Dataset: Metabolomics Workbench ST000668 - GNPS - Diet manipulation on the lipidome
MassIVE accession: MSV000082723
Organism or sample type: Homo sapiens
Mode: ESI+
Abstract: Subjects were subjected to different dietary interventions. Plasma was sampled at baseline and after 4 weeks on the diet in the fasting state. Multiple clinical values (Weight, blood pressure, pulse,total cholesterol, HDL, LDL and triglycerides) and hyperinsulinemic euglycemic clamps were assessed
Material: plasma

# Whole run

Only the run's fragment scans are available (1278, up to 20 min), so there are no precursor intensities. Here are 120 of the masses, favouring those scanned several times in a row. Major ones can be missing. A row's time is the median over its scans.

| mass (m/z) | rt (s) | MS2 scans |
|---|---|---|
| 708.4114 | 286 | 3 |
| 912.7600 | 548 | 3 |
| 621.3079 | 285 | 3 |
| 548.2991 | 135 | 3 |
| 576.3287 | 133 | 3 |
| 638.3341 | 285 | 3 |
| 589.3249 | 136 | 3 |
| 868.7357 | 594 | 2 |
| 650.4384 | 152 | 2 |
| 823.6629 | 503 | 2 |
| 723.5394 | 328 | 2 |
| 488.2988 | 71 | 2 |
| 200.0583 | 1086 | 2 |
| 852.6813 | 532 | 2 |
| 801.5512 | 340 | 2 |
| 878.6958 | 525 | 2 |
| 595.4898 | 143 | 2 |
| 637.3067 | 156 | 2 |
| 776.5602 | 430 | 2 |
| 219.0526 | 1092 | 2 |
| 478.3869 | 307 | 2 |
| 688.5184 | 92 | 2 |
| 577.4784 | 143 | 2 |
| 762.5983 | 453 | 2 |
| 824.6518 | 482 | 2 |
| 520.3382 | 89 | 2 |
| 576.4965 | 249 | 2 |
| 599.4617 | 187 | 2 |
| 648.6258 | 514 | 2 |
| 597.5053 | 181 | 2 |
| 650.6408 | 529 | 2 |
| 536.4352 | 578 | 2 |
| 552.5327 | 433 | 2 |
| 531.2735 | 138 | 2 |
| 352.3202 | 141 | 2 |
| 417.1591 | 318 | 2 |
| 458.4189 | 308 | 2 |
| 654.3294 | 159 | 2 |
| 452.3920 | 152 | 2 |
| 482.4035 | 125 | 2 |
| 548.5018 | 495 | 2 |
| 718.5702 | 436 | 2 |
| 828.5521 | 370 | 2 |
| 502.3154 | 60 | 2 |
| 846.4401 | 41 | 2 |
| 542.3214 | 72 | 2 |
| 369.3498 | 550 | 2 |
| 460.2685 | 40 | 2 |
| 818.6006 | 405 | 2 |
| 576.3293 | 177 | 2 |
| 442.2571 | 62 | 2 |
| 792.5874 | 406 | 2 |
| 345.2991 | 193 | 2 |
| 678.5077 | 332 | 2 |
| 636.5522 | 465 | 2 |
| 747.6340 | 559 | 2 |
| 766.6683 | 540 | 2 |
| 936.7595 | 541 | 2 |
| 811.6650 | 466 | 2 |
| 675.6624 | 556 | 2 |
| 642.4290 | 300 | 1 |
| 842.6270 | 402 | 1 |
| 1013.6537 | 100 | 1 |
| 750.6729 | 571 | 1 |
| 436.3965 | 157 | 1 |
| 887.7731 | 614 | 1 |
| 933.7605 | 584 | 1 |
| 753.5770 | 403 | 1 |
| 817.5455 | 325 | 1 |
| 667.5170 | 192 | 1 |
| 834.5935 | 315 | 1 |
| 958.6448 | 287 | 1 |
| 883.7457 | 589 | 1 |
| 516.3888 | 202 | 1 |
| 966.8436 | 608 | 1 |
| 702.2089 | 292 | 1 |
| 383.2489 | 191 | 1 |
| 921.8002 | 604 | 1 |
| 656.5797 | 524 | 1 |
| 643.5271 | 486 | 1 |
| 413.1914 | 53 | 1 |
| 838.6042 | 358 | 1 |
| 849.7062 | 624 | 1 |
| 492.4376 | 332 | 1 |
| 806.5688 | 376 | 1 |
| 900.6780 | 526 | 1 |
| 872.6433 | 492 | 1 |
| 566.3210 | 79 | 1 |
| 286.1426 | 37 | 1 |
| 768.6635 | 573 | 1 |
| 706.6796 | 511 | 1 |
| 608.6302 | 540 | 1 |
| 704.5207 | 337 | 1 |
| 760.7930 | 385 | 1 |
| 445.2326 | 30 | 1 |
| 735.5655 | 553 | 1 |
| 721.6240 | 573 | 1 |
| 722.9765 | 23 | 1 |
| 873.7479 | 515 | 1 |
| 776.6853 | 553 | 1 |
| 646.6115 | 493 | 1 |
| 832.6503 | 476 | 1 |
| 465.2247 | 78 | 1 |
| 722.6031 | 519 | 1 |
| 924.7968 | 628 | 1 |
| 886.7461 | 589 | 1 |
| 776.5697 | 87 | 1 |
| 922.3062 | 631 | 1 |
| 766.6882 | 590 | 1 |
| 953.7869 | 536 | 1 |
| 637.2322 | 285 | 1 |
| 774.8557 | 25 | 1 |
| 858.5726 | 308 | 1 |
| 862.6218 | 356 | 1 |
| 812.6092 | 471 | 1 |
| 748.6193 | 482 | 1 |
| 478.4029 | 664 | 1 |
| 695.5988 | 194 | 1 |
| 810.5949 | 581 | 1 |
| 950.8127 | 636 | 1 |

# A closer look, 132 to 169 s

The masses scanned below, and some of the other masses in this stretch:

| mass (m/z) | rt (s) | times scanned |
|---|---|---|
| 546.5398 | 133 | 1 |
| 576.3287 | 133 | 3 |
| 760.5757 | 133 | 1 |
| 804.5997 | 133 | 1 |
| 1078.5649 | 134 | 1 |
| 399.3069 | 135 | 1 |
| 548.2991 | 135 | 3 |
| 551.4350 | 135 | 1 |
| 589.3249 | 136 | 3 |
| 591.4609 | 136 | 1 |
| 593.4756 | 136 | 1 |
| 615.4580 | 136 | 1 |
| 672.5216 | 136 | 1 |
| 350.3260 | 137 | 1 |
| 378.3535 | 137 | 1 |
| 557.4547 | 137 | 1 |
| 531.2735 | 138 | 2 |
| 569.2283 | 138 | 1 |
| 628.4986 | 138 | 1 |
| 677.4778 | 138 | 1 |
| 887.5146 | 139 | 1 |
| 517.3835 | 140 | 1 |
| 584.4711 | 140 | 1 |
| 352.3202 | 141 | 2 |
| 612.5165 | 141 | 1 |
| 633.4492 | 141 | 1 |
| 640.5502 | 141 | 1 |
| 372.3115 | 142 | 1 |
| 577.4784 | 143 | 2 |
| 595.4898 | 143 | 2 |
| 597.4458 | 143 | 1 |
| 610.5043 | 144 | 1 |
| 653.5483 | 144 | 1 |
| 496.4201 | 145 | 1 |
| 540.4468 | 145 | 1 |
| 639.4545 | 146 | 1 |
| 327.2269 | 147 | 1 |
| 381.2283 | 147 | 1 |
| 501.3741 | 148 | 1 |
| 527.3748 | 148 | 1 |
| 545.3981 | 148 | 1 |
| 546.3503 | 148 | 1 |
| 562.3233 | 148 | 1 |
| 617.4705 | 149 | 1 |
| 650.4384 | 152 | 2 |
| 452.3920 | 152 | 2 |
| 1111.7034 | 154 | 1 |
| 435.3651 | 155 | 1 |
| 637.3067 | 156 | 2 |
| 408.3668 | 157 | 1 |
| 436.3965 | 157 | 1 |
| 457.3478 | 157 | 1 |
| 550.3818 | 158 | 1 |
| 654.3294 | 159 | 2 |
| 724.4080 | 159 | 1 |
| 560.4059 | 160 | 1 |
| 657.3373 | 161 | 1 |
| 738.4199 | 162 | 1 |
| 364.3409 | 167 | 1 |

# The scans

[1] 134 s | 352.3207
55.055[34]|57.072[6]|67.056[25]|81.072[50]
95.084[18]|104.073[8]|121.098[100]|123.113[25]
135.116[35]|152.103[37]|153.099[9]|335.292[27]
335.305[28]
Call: Tentative composition C22H42NO2+. Some main peaks are unassigned, so the spectrum may be mixed.

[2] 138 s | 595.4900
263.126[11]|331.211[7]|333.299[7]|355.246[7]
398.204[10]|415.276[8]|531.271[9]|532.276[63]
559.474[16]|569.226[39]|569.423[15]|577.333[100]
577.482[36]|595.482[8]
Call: Tentative composition C36H67O6+. Another ion of the same compound would help confirm this. Some main peaks are unassigned, so the spectrum may be mixed.

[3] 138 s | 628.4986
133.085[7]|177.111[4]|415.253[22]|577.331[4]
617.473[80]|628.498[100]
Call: Likely formula C32H66O10 ([M+NH4]+, ion C32H70NO10+).

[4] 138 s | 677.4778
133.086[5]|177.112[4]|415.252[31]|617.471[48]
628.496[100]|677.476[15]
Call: Tentative composition C34H70NaO11+. Another ion of the same compound would help confirm this. Some main peaks are unassigned, so the spectrum may be mixed.

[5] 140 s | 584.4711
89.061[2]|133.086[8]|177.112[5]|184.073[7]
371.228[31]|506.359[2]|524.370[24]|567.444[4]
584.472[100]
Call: [M+NH4]+ of C30H62O9; a weak lead is CCCCCCCCCCCCCCOCCOCCOCCOCCOCCOCCOCCOCCO or something close to it. Estimated probability 0.51.
Possible structures for C30H62O9 [M+NH4]+ (probability): CCCCCCCCCCCCCCOCCOCCOCCOCCOCCOCCOCCOCCO 0.42 | CCCCCCCCCCCCC(C)OCCOCCOCCOCCOCCOCCOCCOCCO (in silico) 0.05 | not listed 0.53
Fragment ions: 133.086 C6H13O3+ | 177.112 C8H17O4+ | 371.228 C16H35O9+ | 567.444 C30H63O9+ (NH3 lost) | 584.472 C30H66NO9+ (precursor)

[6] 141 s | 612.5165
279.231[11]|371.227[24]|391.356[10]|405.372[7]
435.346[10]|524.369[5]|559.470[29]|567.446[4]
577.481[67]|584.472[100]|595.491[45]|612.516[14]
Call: Likely formula C36H66O6 ([M+NH4]+, ion C36H70NO6+). Estimated probability 0.76.
Fragment ions: 279.231 C18H31O2+ | 391.356 C26H47O2+ | 405.372 C27H49O2+ | 559.470 C36H63O4+ (2 H2O + NH3 lost) | 577.481 C36H65O5+ (H2O + NH3 lost) | 595.491 C36H67O6+ (NH3 lost) | 612.516 C36H70NO6+ (precursor)

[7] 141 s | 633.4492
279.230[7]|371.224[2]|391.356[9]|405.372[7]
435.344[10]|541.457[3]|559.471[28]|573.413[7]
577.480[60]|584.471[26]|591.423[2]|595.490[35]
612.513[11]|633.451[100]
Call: Comes out with scan 3, and the two masses fit one molecule, C32H66O10, as [M+NH4]+ there and [M+Na]+ here. So this ion is probably C32H66NaO10+.

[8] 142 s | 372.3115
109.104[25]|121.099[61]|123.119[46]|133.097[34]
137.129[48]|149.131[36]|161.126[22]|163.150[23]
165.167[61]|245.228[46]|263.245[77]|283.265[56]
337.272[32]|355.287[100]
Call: Tentative composition C21H42NO4+. A better scan would help confirm this.

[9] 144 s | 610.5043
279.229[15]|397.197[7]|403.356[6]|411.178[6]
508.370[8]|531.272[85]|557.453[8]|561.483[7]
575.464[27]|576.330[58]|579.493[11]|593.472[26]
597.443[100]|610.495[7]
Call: Tentative composition C36H68NO6+. A better scan would help confirm this. Some main peaks are unassigned, so the spectrum may be mixed.

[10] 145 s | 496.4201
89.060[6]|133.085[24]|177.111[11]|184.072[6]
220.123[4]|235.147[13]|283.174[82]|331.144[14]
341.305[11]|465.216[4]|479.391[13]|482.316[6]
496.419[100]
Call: Likely formula C26H54O7 ([M+NH4]+, ion C26H58NO7+). Estimated probability 0.94.
Fragment ions: 283.174 C12H27O7+ | 479.391 C26H55O7+ (NH3 lost) | 496.419 C26H58NO7+ (precursor)

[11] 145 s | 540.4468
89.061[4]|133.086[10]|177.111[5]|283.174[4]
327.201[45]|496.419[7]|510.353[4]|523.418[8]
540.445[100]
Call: Likely formula C28H58O8 ([M+NH4]+, ion C28H62NO8+). Estimated probability 0.86.
Possible structures for C28H58O8 [M+NH4]+ (probability): CCCCCCCCCCCCCCOCCOCCOCCOCCOCCOCCOCCO 0.26 | CCCCCCCCCCCCC(C)OCCOCCOCCOCCOCCOCCOCCO (in silico) 0.06 | not listed 0.68
Fragment ions: 283.174 C12H27O7+ | 327.201 C14H31O8+ | 523.418 C28H59O8+ (NH3 lost) | 540.445 C28H62NO8+ (precursor)

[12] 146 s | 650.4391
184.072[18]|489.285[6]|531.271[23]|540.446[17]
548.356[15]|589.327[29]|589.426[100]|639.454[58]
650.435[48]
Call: Tentative composition C33H65NO9P+.

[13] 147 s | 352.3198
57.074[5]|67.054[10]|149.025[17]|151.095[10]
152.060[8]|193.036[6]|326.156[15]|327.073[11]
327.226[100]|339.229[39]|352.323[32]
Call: Tentative composition C22H42NO2+. A better scan would help confirm this. Some main peaks are unassigned, so the spectrum may be mixed.

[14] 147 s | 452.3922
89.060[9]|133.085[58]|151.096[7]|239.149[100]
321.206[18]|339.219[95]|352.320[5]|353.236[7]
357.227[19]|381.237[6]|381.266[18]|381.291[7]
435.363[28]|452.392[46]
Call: Tentative composition C24H54NO6+.

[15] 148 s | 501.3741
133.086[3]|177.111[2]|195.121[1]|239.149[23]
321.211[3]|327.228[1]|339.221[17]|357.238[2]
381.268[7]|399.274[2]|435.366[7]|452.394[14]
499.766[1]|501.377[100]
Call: Appears at about the same time as scan 10, and the two masses fit one molecule, C26H54O7, as [M+NH4]+ there and [M+Na]+ here. The ion is then C26H54NaO7+.

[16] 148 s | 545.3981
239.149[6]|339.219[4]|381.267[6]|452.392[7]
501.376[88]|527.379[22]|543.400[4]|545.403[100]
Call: Appears at about the same time as scan 11, and together they fit one molecule, C28H58O8, as [M+NH4]+ there and [M+Na]+ here. The ion is then C28H58NaO8+.
Fragment ions: 239.149 C10H23O6+ | 545.403 C28H58NaO8+ (precursor)

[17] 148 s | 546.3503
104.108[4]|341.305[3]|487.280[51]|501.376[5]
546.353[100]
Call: [M+Na]+ of LPC 18:0, C26H54NO7P; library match, given at the level the spectrum supports.
Fragment ions: 341.305 C21H41O3+ | 487.280 C23H45NaO7P+ (C3H9N lost) | 546.353 C26H54NNaO7P+ (precursor)

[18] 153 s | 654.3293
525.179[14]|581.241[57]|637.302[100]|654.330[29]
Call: Tentatively CC(C)(C)c1ccc(OP2(=O)OCC3(CO2)COP(=O)(Oc2ccc(C(C)(C)C)cc2C(C)(C)C)OC3)c(C(C)(C)C)c1 (C33H50O8P2, [M+NH4]+). Estimated probability 0.63.
Possible structures for C33H50O8P2 [M+NH4]+ (probability): CC(C)(C)c1ccc(OP2(=O)OCC3(CO2)COP(=O)(Oc2ccc(C(C)(C)C)cc2C(C)(C)C)OC3)c(C(C)(C)C)c1 0.63 | not listed 0.37
Fragment ions: 525.179 C25H35O8P2+ (C8H19N lost) | 581.241 C29H43O8P2+ (C4H11N lost) | 637.302 C33H51O8P2+ (NH3 lost) | 654.330 C33H54NO8P2+ (precursor)

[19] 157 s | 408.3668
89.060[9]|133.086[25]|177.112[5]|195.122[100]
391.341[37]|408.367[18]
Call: [M+NH4]+ of C22H46O5; a weak lead is 2-[2-[2-(2-tetradecoxyethoxy)ethoxy]ethoxy]ethanol, CCCCCCCCCCCCCCOCCOCCOCCOCCO or something close to it. Estimated probability 0.51.
Fragment ions: 195.122 C8H19O5+ | 391.341 C22H47O5+ (NH3 lost) | 408.367 C22H50NO5+ (precursor)

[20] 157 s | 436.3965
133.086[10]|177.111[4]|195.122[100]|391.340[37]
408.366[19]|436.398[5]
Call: Mass differences fit C2H4 to 408.366, C2H7N to 391.340. Small ions: 133.086 C6H13O3+. No formula scored well. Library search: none.

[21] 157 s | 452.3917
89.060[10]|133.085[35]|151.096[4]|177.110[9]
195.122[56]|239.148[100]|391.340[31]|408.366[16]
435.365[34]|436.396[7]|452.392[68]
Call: [M+NH4]+ of C24H50O6; a weak lead is CCCCCCCCCCCCCCOCCOCCOCCOCCOCCO or something close to it. Estimated probability 0.50. Likely class: Organooxygen compounds.
Possible structures for C24H50O6 [M+NH4]+ (probability): CCCCCCCCCCCCCCOCCOCCOCCOCCOCCO 0.43 | CCCCCCCCCCCCC(C)OCCOCCOCCOCCOCCO (in silico) 0.05 | not listed 0.52
Fragment ions: 151.096 C6H15O4+ | 195.122 C8H19O5+ | 239.148 C10H23O6+ | 391.340 C22H47O5+ (C2H7NO lost) | 435.365 C24H51O6+ (NH3 lost) | 452.392 C24H54NO6+ (precursor)

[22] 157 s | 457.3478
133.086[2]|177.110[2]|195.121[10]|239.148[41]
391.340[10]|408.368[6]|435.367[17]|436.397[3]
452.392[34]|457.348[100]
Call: Likely formula C24H50O6 ([M+Na]+, ion C24H50NaO6+). Estimated probability 0.73.
Possible structures for C24H50O6 [M+Na]+ (probability): CCCCCCCCCCCCCCOCCOCCOCCOCCOCCO 0.50 | not listed 0.50
Fragment ions: 195.121 C8H19O5+ | 239.148 C10H23O6+ | 391.340 C22H47O5+ (C2H3NaO lost) | 457.348 C24H50NaO6+ (precursor)

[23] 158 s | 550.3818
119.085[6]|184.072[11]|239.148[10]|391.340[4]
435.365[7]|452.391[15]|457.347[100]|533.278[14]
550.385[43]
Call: Tentative composition C28H57NO7P+. A better scan would help confirm this.

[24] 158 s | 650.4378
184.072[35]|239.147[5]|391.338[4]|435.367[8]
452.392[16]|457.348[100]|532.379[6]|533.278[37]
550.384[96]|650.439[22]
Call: Tentative composition C33H65NO9P+. A better scan would help confirm this. Estimated probability 0.86.
Fragment ions: 184.072 C5H15NO4P+ | 239.147 C10H23O6+ | 391.338 C22H47O5+ | 435.367 C24H51O6+ | 457.348 C26H49O6+ (C7H16NO3P lost) | 550.384 C28H57NO7P+ (C5H8O2 lost) | 650.439 C33H65NO9P+ (precursor)

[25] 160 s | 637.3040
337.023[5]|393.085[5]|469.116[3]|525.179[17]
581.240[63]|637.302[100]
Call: Appears at about the same time as scan 18, and the two masses fit one molecule, C33H50O8P2, as [M+NH4]+ there and [M+H]+ here. So this ion is probably C33H51O8P2+.
Fragment ions: 393.085 C15H23O8P2+ | 469.116 C21H27O8P2+ (C12H24 lost) | 525.179 C25H35O8P2+ (C8H16 lost) | 581.240 C29H43O8P2+ (C4H8 lost) | 637.302 C33H51O8P2+ (precursor)

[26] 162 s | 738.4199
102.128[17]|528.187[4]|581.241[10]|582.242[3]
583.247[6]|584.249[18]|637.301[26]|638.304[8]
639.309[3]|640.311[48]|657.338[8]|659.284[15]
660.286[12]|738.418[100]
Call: Small ions: 102.128 C6H16N+. Ranked ion formulas (unconfirmed): C42H60NO10+ 0.14. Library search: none.

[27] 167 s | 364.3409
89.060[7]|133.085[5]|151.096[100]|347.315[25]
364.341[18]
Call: [M+NH4]+ of C20H42O4; probably 2-[2-(2-tetradecoxyethoxy)ethoxy]ethanol, CCCCCCCCCCCCCCOCCOCCOCCO or a near isomer. Estimated probability 0.72.
Fragment ions: 151.096 C6H15O4+ | 347.315 C20H43O4+ (NH3 lost) | 364.341 C20H46NO4+ (precursor)

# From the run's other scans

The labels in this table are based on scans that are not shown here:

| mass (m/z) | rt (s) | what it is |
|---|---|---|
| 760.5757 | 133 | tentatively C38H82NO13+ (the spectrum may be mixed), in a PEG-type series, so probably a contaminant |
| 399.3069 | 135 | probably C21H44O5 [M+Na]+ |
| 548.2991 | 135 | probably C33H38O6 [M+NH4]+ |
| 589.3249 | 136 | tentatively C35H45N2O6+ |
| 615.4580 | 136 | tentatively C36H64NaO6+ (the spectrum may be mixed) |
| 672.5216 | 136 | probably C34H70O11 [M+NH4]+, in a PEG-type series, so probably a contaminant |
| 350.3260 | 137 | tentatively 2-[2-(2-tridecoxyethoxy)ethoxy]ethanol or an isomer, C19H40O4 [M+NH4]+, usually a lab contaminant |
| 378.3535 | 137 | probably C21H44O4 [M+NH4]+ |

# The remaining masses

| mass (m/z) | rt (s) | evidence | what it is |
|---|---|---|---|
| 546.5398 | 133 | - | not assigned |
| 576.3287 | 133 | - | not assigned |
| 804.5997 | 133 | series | likely an ethoxylated polymer, one of a series 44.026 Da apart in neutral mass |
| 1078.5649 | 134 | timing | probably [2M+NH4]+ of the molecule that gives 548.2991 (C33H38O6) |
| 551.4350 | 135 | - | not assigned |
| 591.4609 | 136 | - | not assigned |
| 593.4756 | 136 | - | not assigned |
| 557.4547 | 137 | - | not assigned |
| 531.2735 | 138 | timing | probably [M+H]+ of the molecule that gives 548.2991 (C33H38O6) |
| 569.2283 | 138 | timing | probably [M+K]+ of the molecule that gives 548.2991 (C33H38O6) |
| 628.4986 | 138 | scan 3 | probably C32H66O10 [M+NH4]+, in a PEG-type series, so probably a contaminant |
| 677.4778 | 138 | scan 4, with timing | probably [M+Na]+ of the molecule that gives 672.5216 (C34H70O11), in a PEG-type series, so probably a contaminant |
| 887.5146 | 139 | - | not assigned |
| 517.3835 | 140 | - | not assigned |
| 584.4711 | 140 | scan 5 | tentatively CCCCCCCCCCCCCCOCCOCCOCCOCCOCCOCCOCCOCCO or an isomer, C30H62O9 [M+NH4]+, usually a lab contaminant |
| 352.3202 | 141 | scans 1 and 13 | tentatively C22H42NO2+ (the spectrum may be mixed) |
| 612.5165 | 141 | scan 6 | probably C36H66O6 [M+NH4]+ |
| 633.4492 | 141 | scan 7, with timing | tentatively C32H66NaO10+ (the spectrum may be mixed), though it may just be [M+K]+ of the molecule that gives 612.5165 (C36H66O6) |
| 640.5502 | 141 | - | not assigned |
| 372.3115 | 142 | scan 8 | tentatively C21H42NO4+ |
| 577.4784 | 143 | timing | probably [M+H-H2O]+ of the molecule that gives 612.5165 (C36H66O6) |
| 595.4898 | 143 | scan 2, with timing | probably [M+H]+ of the molecule that gives 612.5165 (C36H66O6) |
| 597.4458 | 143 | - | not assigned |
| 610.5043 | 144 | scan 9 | tentatively C36H68NO6+ (the spectrum may be mixed) |
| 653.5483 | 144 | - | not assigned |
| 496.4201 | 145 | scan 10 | probably C26H54O7 [M+NH4]+, in a PEG-type series, so probably a contaminant |
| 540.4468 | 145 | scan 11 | probably C28H58O8 [M+NH4]+, in a PEG-type series, so probably a contaminant |
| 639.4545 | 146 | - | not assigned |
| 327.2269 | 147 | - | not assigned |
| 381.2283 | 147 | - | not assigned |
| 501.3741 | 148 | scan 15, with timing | probably [M+Na]+ of the molecule that gives 496.4201 (C26H54O7), in a PEG-type series, so probably a contaminant |
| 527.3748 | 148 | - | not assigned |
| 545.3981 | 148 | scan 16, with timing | probably [M+Na]+ of the molecule that gives 540.4468 (C28H58O8), in a PEG-type series, so probably a contaminant |
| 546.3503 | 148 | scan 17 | putatively LPC 18:0, C26H54NO7P [M+Na]+ |
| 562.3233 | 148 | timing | probably [M+K]+ of the molecule that gives 546.3503 (putatively LPC 18:0) |
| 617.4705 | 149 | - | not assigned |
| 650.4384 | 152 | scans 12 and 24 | tentatively C33H65NO9P+ |
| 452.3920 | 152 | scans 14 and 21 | tentatively CCCCCCCCCCCCCCOCCOCCOCCOCCOCCO or an isomer, C24H50O6 [M+NH4]+, usually a lab contaminant |
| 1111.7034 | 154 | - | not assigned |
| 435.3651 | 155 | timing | probably [M+H]+ of the molecule that gives 452.3920 (tentatively CCCCCCCCCCCCCCOCCOCCOCCOCCOCCO or an isomer), usually a lab contaminant |
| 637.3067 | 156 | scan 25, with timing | probably [M+H]+ of the molecule that gives 654.3294 (C33H50O8P2), usually a lab contaminant |
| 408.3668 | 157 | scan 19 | tentatively 2-[2-[2-(2-tetradecoxyethoxy)ethoxy]ethoxy]ethanol or an isomer, C22H46O5 [M+NH4]+, usually a lab contaminant |
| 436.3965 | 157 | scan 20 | not assigned |
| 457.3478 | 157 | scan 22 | probably C24H50O6 [M+Na]+ |
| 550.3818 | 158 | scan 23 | tentatively C28H57NO7P+ |
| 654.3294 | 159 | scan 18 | tentatively CC(C)(C)c1ccc(OP2(=O)OCC3(CO2)COP(=O)(Oc2ccc(C(C)(C)C)cc2C(C)(C)C)OC3)c(C(C)(C)C)c1, C33H50O8P2 [M+NH4]+, usually a lab contaminant |
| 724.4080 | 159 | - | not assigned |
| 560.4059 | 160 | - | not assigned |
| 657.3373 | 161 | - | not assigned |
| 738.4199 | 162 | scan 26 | not assigned |
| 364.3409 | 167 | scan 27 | likely 2-[2-(2-tetradecoxyethoxy)ethoxy]ethanol or an isomer, C20H42O4 [M+NH4]+, usually a lab contaminant |

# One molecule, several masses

- At 135 s, 4 masses probably come from one molecule, C33H38O6: 548.2991 [M+NH4]+, 531.2735 [M+H]+, 569.2283 [M+K]+ and 1078.5649 [2M+NH4]+.
- At 136 s, 2 masses probably come from one molecule, C34H70O11, in a PEG-type series, so probably a contaminant: 672.5216 [M+NH4]+ and 677.4778 [M+Na]+.
- At 141 s, 3 masses probably come from one molecule, C36H66O6: 612.5165 [M+NH4]+, 595.4898 [M+H]+ and 577.4784 [M+H-H2O]+.
- At 145 s, 2 masses probably come from one molecule, C26H54O7, in a PEG-type series, so probably a contaminant: 496.4201 [M+NH4]+ and 501.3741 [M+Na]+.
- At 145 s, 2 masses probably come from one molecule, C28H58O8, in a PEG-type series, so probably a contaminant: 540.4468 [M+NH4]+ and 545.3981 [M+Na]+.
- At 148 s, 2 masses probably come from one molecule, putatively LPC 18:0 (C26H54NO7P): 546.3503 [M+Na]+ and 562.3233 [M+K]+.
- At 152 s, 2 masses probably come from one molecule, tentatively CCCCCCCCCCCCCCOCCOCCOCCOCCOCCO or an isomer (C24H50O6), usually a lab contaminant: 452.3920 [M+NH4]+ and 435.3651 [M+H]+.
- At 159 s, 2 masses probably come from one molecule, tentatively CC(C)(C)c1ccc(OP2(=O)OCC3(CO2)COP(=O)(Oc2ccc(C(C)(C)C)cc2C(C)(C)C)OC3)c(C(C)(C)C)c1 (C33H50O8P2), usually a lab contaminant: 654.3294 [M+NH4]+ and 637.3067 [M+H]+.